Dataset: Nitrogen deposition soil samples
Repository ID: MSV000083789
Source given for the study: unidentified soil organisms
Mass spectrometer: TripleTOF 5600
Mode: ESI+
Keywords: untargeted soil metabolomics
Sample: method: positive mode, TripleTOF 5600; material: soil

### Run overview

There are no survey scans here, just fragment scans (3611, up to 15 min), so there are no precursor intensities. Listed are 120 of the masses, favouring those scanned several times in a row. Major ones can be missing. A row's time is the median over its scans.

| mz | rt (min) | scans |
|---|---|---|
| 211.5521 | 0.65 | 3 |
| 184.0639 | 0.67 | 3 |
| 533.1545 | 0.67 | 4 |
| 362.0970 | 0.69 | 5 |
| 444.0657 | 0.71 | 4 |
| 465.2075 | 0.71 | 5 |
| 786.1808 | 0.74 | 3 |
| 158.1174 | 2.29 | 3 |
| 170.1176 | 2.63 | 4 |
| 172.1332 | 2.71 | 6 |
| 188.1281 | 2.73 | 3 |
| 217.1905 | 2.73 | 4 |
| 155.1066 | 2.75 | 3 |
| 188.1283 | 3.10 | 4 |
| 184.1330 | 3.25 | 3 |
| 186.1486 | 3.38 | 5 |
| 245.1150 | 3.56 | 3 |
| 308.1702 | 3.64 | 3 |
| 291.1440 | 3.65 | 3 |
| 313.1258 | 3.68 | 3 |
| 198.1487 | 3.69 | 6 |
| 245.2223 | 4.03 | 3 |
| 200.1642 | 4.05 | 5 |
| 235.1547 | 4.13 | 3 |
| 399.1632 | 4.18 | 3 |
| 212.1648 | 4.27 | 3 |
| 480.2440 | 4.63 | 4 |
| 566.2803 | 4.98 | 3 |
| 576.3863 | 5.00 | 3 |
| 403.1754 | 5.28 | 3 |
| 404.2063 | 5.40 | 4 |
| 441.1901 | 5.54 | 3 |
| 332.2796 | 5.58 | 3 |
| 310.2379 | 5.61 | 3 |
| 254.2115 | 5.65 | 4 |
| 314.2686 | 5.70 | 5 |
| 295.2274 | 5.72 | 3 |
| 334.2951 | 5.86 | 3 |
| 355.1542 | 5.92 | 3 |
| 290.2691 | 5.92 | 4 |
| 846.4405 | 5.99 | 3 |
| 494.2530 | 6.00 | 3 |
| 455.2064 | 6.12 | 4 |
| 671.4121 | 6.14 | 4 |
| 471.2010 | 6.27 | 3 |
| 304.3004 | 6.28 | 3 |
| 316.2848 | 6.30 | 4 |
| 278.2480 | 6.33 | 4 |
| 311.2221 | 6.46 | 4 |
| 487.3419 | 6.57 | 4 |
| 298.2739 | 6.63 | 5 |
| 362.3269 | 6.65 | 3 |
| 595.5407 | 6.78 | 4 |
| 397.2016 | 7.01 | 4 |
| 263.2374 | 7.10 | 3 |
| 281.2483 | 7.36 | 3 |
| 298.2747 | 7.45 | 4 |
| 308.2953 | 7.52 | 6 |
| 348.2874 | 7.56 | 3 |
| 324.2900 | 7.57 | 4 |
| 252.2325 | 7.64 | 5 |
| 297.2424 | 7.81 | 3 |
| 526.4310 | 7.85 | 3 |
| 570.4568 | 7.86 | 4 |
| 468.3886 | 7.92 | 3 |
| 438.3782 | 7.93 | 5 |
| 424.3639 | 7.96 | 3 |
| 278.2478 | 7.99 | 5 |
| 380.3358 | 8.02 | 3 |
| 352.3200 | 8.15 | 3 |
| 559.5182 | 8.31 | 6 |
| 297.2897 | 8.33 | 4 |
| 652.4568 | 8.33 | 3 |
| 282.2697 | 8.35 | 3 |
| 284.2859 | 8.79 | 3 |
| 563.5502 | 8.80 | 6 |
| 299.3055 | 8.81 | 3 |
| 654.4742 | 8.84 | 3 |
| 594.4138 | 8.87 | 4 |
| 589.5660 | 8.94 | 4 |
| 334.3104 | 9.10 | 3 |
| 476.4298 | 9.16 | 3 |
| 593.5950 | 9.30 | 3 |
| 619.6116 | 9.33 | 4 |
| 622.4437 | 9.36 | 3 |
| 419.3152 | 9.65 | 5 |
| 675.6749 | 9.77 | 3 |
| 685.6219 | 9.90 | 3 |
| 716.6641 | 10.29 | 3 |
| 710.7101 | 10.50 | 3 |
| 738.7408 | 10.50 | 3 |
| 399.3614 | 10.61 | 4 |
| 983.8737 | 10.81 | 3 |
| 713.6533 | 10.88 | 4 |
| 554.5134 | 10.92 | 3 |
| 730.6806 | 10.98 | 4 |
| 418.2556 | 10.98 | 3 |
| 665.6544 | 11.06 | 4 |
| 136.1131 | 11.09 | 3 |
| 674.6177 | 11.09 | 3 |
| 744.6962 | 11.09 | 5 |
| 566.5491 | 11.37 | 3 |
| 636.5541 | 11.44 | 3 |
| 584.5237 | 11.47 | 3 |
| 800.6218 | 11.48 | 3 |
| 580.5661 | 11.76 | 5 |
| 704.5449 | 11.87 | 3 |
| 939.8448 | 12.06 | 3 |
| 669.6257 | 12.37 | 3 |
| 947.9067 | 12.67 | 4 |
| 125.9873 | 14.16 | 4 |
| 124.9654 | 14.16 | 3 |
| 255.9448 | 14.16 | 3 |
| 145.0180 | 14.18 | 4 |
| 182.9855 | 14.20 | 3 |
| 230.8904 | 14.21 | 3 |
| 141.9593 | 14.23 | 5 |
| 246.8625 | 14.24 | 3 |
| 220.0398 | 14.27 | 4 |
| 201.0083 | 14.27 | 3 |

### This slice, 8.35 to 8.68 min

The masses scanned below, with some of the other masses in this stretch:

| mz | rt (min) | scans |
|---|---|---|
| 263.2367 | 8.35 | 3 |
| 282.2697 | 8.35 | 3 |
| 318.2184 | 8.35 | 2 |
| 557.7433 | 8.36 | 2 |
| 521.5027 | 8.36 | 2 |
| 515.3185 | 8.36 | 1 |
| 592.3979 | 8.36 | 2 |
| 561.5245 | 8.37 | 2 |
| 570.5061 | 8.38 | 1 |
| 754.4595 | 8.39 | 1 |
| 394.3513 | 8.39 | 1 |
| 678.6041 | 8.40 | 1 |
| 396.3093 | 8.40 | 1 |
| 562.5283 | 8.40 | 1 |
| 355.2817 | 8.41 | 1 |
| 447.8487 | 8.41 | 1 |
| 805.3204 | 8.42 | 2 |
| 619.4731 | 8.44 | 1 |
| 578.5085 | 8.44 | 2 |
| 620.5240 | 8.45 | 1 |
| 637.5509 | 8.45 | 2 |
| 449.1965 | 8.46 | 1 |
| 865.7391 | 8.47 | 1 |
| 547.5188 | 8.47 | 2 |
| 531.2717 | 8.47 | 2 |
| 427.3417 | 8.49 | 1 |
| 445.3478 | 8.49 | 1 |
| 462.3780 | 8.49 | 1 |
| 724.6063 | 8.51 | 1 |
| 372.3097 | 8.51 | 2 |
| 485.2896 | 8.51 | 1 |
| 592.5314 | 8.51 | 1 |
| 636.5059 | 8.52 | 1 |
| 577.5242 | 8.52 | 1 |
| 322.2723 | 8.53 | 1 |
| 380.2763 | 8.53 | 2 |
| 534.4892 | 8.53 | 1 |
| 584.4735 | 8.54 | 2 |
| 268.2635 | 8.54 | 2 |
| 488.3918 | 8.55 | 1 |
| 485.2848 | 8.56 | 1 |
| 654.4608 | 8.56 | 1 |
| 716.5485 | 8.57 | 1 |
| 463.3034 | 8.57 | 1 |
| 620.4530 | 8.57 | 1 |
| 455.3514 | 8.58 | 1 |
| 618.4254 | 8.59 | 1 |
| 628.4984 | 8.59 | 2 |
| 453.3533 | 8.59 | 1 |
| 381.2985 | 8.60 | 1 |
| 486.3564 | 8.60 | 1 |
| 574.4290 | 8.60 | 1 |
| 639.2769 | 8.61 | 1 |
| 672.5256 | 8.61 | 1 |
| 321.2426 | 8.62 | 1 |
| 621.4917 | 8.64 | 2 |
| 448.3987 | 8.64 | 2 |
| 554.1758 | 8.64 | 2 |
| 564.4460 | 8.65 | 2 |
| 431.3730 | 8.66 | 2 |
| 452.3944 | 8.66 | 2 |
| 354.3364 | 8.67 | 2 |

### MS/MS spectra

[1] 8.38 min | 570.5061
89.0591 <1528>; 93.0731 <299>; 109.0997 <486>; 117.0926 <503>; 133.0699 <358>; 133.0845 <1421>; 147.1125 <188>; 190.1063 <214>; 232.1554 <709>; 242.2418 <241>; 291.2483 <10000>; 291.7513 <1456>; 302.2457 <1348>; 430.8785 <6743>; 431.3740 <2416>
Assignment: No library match. No confident formula. Small ions: 117.0926 C6H13O2+, 89.0591 C4H9O2+. Commonly read as 89.0591 (polyethylene glycol unit), though other structures fit.

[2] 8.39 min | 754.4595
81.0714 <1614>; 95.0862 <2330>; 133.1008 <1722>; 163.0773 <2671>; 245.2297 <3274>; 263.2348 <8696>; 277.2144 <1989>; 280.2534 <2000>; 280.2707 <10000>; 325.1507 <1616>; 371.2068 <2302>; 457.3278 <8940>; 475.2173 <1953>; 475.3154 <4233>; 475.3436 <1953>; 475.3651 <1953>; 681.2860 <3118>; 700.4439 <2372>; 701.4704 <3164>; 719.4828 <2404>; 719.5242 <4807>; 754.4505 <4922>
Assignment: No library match. No confident formula. Small ions: 95.0862 C7H11+, 81.0714 C6H9+.

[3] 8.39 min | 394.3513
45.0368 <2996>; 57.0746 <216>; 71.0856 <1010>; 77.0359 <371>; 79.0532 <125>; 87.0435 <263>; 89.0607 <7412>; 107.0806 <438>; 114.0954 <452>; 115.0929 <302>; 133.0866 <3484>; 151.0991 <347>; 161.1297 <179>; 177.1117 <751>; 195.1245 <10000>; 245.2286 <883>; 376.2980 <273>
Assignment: Ion C21H48NO5+, likely [M+NH4]+ of C21H44O5; structure open. Estimated probability 0.95. Class: Organooxygen compounds.
Annotated peaks: m/z 71.0856 C5H11+; m/z 195.1245 C8H19O5+
Structure candidates for C21H44O5 [M+NH4]+, most likely first: 2-[2-[2-(2-tridecoxyethoxy)ethoxy]ethoxy]ethanol, CCCCCCCCCCCCCOCCOCCOCCOCCO 0.13; 2-[2-[2-(2-tridecan-7-yloxyethoxy)ethoxy]ethoxy]ethanol, CCCCCCC(CCCCCC)OCCOCCOCCOCCO 0.06; CCCCCCCCCCCC(C)OCCOCCOCCOCCO (in silico) 0.04; not listed 0.77

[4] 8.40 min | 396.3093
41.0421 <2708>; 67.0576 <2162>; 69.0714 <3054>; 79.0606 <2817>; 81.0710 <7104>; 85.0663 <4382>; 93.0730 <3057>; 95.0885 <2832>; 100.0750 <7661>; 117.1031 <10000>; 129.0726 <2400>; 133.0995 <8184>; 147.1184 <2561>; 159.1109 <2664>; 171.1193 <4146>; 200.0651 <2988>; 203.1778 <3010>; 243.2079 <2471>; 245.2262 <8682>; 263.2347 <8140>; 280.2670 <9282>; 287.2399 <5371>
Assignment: Ion formula probably C23H42NO4+.

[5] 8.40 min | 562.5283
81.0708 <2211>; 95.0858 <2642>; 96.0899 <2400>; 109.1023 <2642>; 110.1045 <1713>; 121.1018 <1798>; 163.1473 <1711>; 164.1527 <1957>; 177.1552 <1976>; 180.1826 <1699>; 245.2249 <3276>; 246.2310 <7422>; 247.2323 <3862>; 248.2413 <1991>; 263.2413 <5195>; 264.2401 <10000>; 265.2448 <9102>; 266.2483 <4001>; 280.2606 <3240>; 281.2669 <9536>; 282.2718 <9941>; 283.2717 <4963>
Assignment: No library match. No confident formula. Small ions: 121.1018 C9H13+, 109.1023 C8H13+, 81.0708 C6H9+.

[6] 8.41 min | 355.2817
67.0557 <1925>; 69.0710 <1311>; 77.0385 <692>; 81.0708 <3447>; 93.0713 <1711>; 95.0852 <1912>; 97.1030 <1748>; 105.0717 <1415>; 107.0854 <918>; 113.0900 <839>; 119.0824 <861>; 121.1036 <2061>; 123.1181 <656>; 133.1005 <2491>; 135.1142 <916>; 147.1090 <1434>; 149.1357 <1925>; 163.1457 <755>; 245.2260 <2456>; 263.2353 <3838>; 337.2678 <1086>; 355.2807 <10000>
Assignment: Tentative: MG 18:2 (C21H38O4, [M+H]+). The chain is known only by its carbons and double bonds. (monoacylglycerol).
Annotated peaks: m/z 81.0708 C6H9+; m/z 93.0713 C7H9+; m/z 95.0852 C7H11+; m/z 97.1030 C7H13+; m/z 105.0717 C8H9+; m/z 107.0854 C8H11+; m/z 123.1181 C9H15+; m/z 133.1005 C10H13+; m/z 245.2260 C18H29+; m/z 263.2353 C18H31O+ loss of C3H8O3

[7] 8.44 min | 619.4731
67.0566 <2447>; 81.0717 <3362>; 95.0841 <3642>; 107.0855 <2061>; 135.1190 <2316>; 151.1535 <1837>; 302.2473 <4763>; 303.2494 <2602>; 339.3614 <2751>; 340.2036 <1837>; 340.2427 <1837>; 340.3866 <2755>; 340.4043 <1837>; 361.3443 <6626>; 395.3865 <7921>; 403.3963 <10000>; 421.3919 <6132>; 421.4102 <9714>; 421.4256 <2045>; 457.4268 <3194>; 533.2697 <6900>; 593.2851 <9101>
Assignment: Ion formula probably C34H67O9+. A better scan would help confirm this.

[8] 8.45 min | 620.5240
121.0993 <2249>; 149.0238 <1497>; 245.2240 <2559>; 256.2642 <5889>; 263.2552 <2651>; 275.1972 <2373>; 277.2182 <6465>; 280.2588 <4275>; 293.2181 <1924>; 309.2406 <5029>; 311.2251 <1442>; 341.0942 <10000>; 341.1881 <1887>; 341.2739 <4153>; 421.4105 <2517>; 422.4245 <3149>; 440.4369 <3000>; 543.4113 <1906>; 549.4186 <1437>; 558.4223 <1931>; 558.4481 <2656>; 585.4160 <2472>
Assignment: Ion formula probably C38H70NO5+.

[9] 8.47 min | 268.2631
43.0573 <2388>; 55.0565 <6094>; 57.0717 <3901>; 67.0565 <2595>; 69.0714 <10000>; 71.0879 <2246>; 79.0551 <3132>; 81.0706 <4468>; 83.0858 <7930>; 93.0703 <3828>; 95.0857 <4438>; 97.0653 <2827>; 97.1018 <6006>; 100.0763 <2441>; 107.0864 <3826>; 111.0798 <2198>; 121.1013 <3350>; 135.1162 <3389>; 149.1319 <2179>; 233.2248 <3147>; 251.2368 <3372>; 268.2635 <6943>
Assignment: Composition C17H34NO+; not identified further. Estimated probability 1.00. Class: Fatty Acyls.
Annotated peaks: m/z 69.0714 C5H9+; m/z 79.0551 C6H7+; m/z 81.0706 C6H9+; m/z 83.0858 C6H11+; m/z 93.0703 C7H9+; m/z 95.0857 C7H11+; m/z 97.0653 C6H9O+; m/z 97.1018 C7H13+; m/z 100.0763 C5H10NO+; m/z 107.0864 C8H11+; m/z 111.0798 C7H11O+; m/z 121.1013 C9H13+; m/z 135.1162 C10H15+; m/z 233.2248 C17H29+ loss of H2O + NH3; m/z 251.2368 C17H31O+ loss of NH3; m/z 268.2635 C17H34NO+ (precursor)

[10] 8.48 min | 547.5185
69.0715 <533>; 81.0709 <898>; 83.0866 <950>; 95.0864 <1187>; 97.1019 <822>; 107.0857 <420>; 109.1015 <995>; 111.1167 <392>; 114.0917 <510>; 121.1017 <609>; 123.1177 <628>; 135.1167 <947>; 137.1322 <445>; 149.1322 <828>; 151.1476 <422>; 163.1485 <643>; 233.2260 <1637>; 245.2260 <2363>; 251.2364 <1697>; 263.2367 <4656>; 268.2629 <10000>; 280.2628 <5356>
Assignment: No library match. Candidate ion formulas, none certain: C35H67N2O2+, score 0.52. Assuming C35H67N2O2+: assigned ions: 280.2628 C18H34NO+, 268.2629 C17H34NO+, 263.2367 C18H31O+, 251.2364 C17H31O+, 245.2260 C18H29+, 233.2260 C17H29+, 163.1485 C12H19+, 151.1476 C11H19+, 149.1322 C11H17+, 137.1322 C10H17+, 135.1167 C10H15+, 123.1177 C9H15+, 121.1017 C9H13+, 114.0917 C6H12NO+, 109.1015 C8H13+, 107.0857 C8H11+, 97.1019 C7H13+, 95.0864 C7H11+, 83.0866 C6H11+, 81.0709 C6H9+, 69.0715 C5H9+.

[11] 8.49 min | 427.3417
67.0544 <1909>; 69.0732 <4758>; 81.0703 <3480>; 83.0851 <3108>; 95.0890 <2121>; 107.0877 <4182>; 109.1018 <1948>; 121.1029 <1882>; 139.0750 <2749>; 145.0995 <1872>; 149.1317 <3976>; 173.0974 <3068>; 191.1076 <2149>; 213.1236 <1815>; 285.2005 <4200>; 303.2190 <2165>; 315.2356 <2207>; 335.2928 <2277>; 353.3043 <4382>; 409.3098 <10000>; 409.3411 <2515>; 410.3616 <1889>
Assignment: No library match. No confident formula. Small ions: 121.1029 C9H13+, 109.1018 C8H13+, 83.0851 C6H11+, 81.0703 C6H9+.

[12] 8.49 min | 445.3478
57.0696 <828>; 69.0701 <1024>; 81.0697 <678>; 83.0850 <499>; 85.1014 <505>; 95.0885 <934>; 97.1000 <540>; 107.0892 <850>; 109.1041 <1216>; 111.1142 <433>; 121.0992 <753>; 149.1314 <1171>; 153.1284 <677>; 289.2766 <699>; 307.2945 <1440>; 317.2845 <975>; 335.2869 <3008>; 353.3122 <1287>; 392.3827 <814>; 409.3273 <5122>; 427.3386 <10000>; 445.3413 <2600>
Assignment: Tentatively the lipid MG 22:1;O2 (C25H48O6, [M+H]+). A better scan would help confirm this. Estimated probability 0.54.
Annotated peaks: m/z 57.0696 C4H9+; m/z 69.0701 C5H9+; m/z 81.0697 C6H9+; m/z 83.0850 C6H11+; m/z 85.1014 C6H13+; m/z 97.1000 C7H13+; m/z 149.1314 C11H17+; m/z 153.1284 C10H17O+; m/z 289.2766 C17H37O3+; m/z 317.2845 C22H37O+; m/z 427.3386 C25H47O5+ loss of H2O

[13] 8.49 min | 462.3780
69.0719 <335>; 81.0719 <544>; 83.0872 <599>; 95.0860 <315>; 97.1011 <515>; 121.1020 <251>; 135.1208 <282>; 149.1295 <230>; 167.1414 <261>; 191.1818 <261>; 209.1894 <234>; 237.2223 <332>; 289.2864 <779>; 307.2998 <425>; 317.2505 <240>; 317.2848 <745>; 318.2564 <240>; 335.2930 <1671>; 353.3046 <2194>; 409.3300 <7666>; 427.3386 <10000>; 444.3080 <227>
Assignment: Comes out with scan 12, and together they fit one molecule, C25H48O6, as [M+H]+ there and [M+NH4]+ here. Likely the lipid MG 22:1;O2 (C25H48O6, [M+NH4]+). Estimated probability 0.74.
Annotated peaks: m/z 83.0872 C6H11+; m/z 97.1011 C7H13+; m/z 317.2848 C22H37O+; m/z 335.2930 C22H39O2+; m/z 353.3046 C22H41O3+; m/z 409.3300 C25H45O4+ loss of 2 H2O + NH3; m/z 427.3386 C25H47O5+ loss of H2O + NH3

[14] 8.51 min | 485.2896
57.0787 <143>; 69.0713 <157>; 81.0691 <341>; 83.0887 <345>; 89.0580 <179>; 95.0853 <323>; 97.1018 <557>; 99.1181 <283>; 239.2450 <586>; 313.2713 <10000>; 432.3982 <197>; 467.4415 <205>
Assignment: Tentatively the lipid LPG 16:0 (C22H45O9P, [M+H]+). Estimated probability 0.68.
Annotated peaks: m/z 97.1018 C7H13+; m/z 313.2713 C19H37O3+

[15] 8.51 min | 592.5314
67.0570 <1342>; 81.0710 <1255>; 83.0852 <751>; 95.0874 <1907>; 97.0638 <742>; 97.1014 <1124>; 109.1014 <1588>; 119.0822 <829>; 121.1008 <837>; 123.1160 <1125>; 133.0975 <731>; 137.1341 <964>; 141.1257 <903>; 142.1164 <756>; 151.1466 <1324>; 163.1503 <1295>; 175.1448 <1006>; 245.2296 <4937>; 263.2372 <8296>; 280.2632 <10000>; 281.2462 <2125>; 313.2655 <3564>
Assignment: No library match. No confident formula. Small ions: 137.1341 C10H17+, 97.1014 C7H13+, 95.0874 C7H11+, 83.0852 C6H11+, 81.0710 C6H9+.

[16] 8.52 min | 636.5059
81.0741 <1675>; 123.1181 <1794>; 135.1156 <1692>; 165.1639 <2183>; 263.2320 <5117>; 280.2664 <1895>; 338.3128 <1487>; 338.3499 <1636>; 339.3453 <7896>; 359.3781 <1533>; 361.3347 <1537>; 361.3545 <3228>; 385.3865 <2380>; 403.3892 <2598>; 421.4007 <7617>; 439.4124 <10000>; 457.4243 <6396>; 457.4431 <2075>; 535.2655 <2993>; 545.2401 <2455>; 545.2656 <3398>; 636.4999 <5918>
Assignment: Ion formula probably C34H70NO9+. This ion alone may not settle the call.

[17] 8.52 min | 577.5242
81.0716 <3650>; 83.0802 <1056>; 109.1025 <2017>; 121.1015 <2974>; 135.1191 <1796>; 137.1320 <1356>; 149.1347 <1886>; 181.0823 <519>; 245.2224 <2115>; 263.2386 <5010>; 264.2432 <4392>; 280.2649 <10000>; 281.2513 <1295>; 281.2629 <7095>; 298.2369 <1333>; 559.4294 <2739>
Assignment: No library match. No confident formula. Small ions: 109.1025 C8H13+, 81.0716 C6H9+.

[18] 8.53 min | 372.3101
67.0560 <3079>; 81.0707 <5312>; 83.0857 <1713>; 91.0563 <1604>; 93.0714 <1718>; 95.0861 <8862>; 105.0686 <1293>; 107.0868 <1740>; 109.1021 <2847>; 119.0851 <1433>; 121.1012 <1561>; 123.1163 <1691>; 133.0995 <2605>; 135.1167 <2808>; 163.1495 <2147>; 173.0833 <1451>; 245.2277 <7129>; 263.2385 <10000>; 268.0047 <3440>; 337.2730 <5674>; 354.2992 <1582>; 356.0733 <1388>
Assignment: Tentatively the lipid MG 18:2 (C21H38O4, [M+NH4]+). Estimated probability 0.50.
Annotated peaks: m/z 67.0560 C5H7+; m/z 81.0707 C6H9+; m/z 83.0857 C6H11+; m/z 93.0714 C7H9+; m/z 95.0861 C7H11+; m/z 105.0686 C8H9+; m/z 107.0868 C8H11+; m/z 109.1021 C8H13+; m/z 119.0851 C9H11+; m/z 121.1012 C9H13+; m/z 123.1163 C9H15+; m/z 135.1167 C10H15+; m/z 163.1495 C12H19+; m/z 245.2277 C18H29+; m/z 263.2385 C18H31O+; m/z 337.2730 C21H37O3+ loss of H2O + NH3; m/z 354.2992 C21H40NO3+ loss of H2O

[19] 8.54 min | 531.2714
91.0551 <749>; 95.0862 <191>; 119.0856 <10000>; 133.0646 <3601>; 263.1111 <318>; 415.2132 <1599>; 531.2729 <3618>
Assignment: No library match. Candidate ion formulas, none certain: C26H44O9P+, score 0.25. Small ions: 91.0551 C7H7+.

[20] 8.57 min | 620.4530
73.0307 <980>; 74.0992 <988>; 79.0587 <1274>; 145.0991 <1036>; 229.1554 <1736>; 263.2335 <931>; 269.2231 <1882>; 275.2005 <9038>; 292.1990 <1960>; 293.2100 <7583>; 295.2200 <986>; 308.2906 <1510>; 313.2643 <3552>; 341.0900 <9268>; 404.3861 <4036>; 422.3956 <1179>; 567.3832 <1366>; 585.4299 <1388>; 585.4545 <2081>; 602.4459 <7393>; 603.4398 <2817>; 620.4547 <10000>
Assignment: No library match. No confident formula. Mass differences fit H2O to 602.4459.

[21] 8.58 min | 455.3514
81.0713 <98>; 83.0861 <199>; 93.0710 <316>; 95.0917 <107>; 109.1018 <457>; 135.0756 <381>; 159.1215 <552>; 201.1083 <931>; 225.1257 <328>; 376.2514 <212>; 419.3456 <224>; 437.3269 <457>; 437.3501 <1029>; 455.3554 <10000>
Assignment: Ion formula probably C30H47O3+.

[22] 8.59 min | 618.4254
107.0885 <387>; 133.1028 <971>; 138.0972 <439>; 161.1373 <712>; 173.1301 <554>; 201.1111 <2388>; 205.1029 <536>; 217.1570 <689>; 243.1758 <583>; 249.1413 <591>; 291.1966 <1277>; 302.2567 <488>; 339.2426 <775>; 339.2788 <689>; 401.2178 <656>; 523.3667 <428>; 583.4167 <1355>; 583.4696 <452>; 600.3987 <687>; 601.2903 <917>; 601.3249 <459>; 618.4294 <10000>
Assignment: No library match. No confident formula.

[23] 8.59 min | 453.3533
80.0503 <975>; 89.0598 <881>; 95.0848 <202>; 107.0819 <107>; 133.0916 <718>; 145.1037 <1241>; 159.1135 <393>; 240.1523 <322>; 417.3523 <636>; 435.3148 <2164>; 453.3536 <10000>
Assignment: Composition C25H50NaO5+; not identified further. This ion alone may not settle the call.

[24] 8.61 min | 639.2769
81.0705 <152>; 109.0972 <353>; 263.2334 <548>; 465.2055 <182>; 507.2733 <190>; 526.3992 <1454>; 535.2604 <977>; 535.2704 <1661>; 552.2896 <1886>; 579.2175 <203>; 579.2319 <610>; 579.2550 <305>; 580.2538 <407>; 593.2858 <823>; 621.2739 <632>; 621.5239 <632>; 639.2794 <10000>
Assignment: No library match. No confident formula. Mass differences fit C2H4O2 to 579.2550. Small ions: 81.0705 C6H9+.

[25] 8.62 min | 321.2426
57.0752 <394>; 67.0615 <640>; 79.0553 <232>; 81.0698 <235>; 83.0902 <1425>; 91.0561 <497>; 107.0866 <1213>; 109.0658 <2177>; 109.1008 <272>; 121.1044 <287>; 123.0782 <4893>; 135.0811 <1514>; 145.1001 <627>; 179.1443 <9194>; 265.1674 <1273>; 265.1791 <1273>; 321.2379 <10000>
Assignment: Composition C20H33O3+; not identified further. Estimated probability 1.00.
Annotated peaks: m/z 107.0866 C8H11+; m/z 109.0658 C7H9O+; m/z 135.0811 C9H11O+; m/z 145.1001 C11H13+; m/z 179.1443 C12H19O+; m/z 265.1791 C16H25O3+ loss of C4H8
Structure candidates for C20H32O3 [M+H]+, most likely first: 12,15-Epoxy-13,14-dimethyloctadeca-12,14,16-trienoic acid, CC=Cc1oc(CCCCCCCCCCC(=O)O)c(C)c1C 0.06; CCCCCc1oc(C=CCCCCCCC(=O)O)c(C)c1C (in silico) 0.04; CCCCCCCC=C1C(=O)C=CC1CCCCCCC(=O)O 0.04; not listed 0.86

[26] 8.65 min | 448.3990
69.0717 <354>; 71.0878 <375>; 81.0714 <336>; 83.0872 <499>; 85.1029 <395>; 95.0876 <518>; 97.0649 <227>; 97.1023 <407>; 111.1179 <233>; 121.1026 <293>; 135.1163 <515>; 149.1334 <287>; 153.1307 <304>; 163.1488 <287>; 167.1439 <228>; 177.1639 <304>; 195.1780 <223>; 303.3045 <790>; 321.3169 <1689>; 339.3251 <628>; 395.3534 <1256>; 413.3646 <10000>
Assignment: Tentatively the lipid MG 22:0;O (C25H50O5, [M+NH4]+). Estimated probability 0.67.
Annotated peaks: m/z 83.0872 C6H11+; m/z 97.1023 C7H13+; m/z 135.1163 C10H15+; m/z 303.3045 C22H39+; m/z 321.3169 C22H41O+; m/z 339.3251 C22H43O2+; m/z 395.3534 C25H47O3+ loss of 2 H2O + NH3; m/z 413.3646 C25H49O4+ loss of H2O + NH3

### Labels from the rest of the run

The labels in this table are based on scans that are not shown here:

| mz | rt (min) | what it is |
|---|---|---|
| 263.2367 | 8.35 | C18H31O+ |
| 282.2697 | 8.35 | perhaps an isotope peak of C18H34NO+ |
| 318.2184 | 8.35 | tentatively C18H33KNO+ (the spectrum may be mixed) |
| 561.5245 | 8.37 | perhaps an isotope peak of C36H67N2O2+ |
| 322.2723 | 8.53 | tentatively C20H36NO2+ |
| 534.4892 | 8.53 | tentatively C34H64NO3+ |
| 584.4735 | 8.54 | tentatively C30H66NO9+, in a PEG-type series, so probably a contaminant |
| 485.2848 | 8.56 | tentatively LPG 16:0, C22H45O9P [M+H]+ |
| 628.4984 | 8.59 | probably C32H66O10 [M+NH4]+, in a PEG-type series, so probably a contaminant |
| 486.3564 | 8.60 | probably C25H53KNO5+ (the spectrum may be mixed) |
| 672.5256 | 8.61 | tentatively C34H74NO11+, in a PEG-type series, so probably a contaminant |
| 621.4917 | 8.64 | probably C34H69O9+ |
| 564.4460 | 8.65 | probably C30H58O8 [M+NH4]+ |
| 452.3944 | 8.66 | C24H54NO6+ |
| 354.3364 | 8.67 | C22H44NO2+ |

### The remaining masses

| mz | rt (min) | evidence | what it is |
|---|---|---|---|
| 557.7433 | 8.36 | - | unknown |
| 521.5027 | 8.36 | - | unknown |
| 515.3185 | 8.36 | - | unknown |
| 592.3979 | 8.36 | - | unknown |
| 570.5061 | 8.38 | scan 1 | unknown |
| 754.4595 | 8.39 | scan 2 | unknown |
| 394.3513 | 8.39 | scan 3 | probably C21H44O5 [M+NH4]+, in a PEG-type series, so probably a contaminant |
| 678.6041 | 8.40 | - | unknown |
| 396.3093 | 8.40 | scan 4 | tentatively C23H42NO4+ |
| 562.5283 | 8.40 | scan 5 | unknown |
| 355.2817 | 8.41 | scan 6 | tentatively MG 18:2 or an isomer, C21H38O4 [M+H]+ |
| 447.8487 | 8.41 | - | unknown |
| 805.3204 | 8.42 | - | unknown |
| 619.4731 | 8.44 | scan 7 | tentatively C34H67O9+ |
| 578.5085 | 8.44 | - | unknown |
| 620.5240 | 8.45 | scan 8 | tentatively C38H70NO5+ |
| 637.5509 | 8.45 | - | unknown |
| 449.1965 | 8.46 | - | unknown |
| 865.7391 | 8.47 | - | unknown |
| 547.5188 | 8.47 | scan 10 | unknown |
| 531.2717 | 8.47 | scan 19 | unknown |
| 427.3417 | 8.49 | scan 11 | unknown |
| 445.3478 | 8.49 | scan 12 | tentatively MG 22:1;O2, C25H48O6 [M+H]+ |
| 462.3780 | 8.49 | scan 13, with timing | probably [M+NH4]+ of the molecule that gives 445.3478 (tentatively MG 22:1;O2) |
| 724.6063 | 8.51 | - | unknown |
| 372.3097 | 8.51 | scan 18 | tentatively MG 18:2, C21H38O4 [M+NH4]+ |
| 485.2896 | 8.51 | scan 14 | tentatively LPG 16:0, C22H45O9P [M+H]+ |
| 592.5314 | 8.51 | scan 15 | unknown |
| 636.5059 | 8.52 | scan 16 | tentatively C34H70NO9+ |
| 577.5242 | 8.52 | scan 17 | unknown |
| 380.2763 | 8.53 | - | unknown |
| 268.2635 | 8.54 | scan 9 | C17H34NO+ |
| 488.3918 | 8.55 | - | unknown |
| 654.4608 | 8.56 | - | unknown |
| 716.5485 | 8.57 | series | likely a PEG-type polymer or detergent, one of a series 44.026 Da apart in neutral mass |
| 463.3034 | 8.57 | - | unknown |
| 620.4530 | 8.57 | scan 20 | unknown |
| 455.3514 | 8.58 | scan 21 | tentatively C30H47O3+ |
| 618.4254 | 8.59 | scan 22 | unknown |
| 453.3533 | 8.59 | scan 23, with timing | probably [M+Na]+ of the molecule that gives 448.3987 (tentatively MG 22:0;O) |
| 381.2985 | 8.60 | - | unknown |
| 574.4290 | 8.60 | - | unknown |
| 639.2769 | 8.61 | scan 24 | unknown |
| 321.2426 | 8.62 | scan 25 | C20H33O3+ |
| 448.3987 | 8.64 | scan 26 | tentatively MG 22:0;O, C25H50O5 [M+NH4]+ |
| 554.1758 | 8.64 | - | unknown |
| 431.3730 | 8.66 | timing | probably [M+H]+ of the molecule that gives 448.3987 (tentatively MG 22:0;O) |

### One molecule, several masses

- At 8.49 min, 2 masses probably come from one molecule, tentatively MG 22:1;O2 (C25H48O6): 445.3478 [M+H]+ and 462.3780 [M+NH4]+.
- At 8.64 min, 3 masses probably come from one molecule, tentatively MG 22:0;O (C25H50O5): 448.3987 [M+NH4]+, 431.3730 [M+H]+ and 453.3533 [M+Na]+.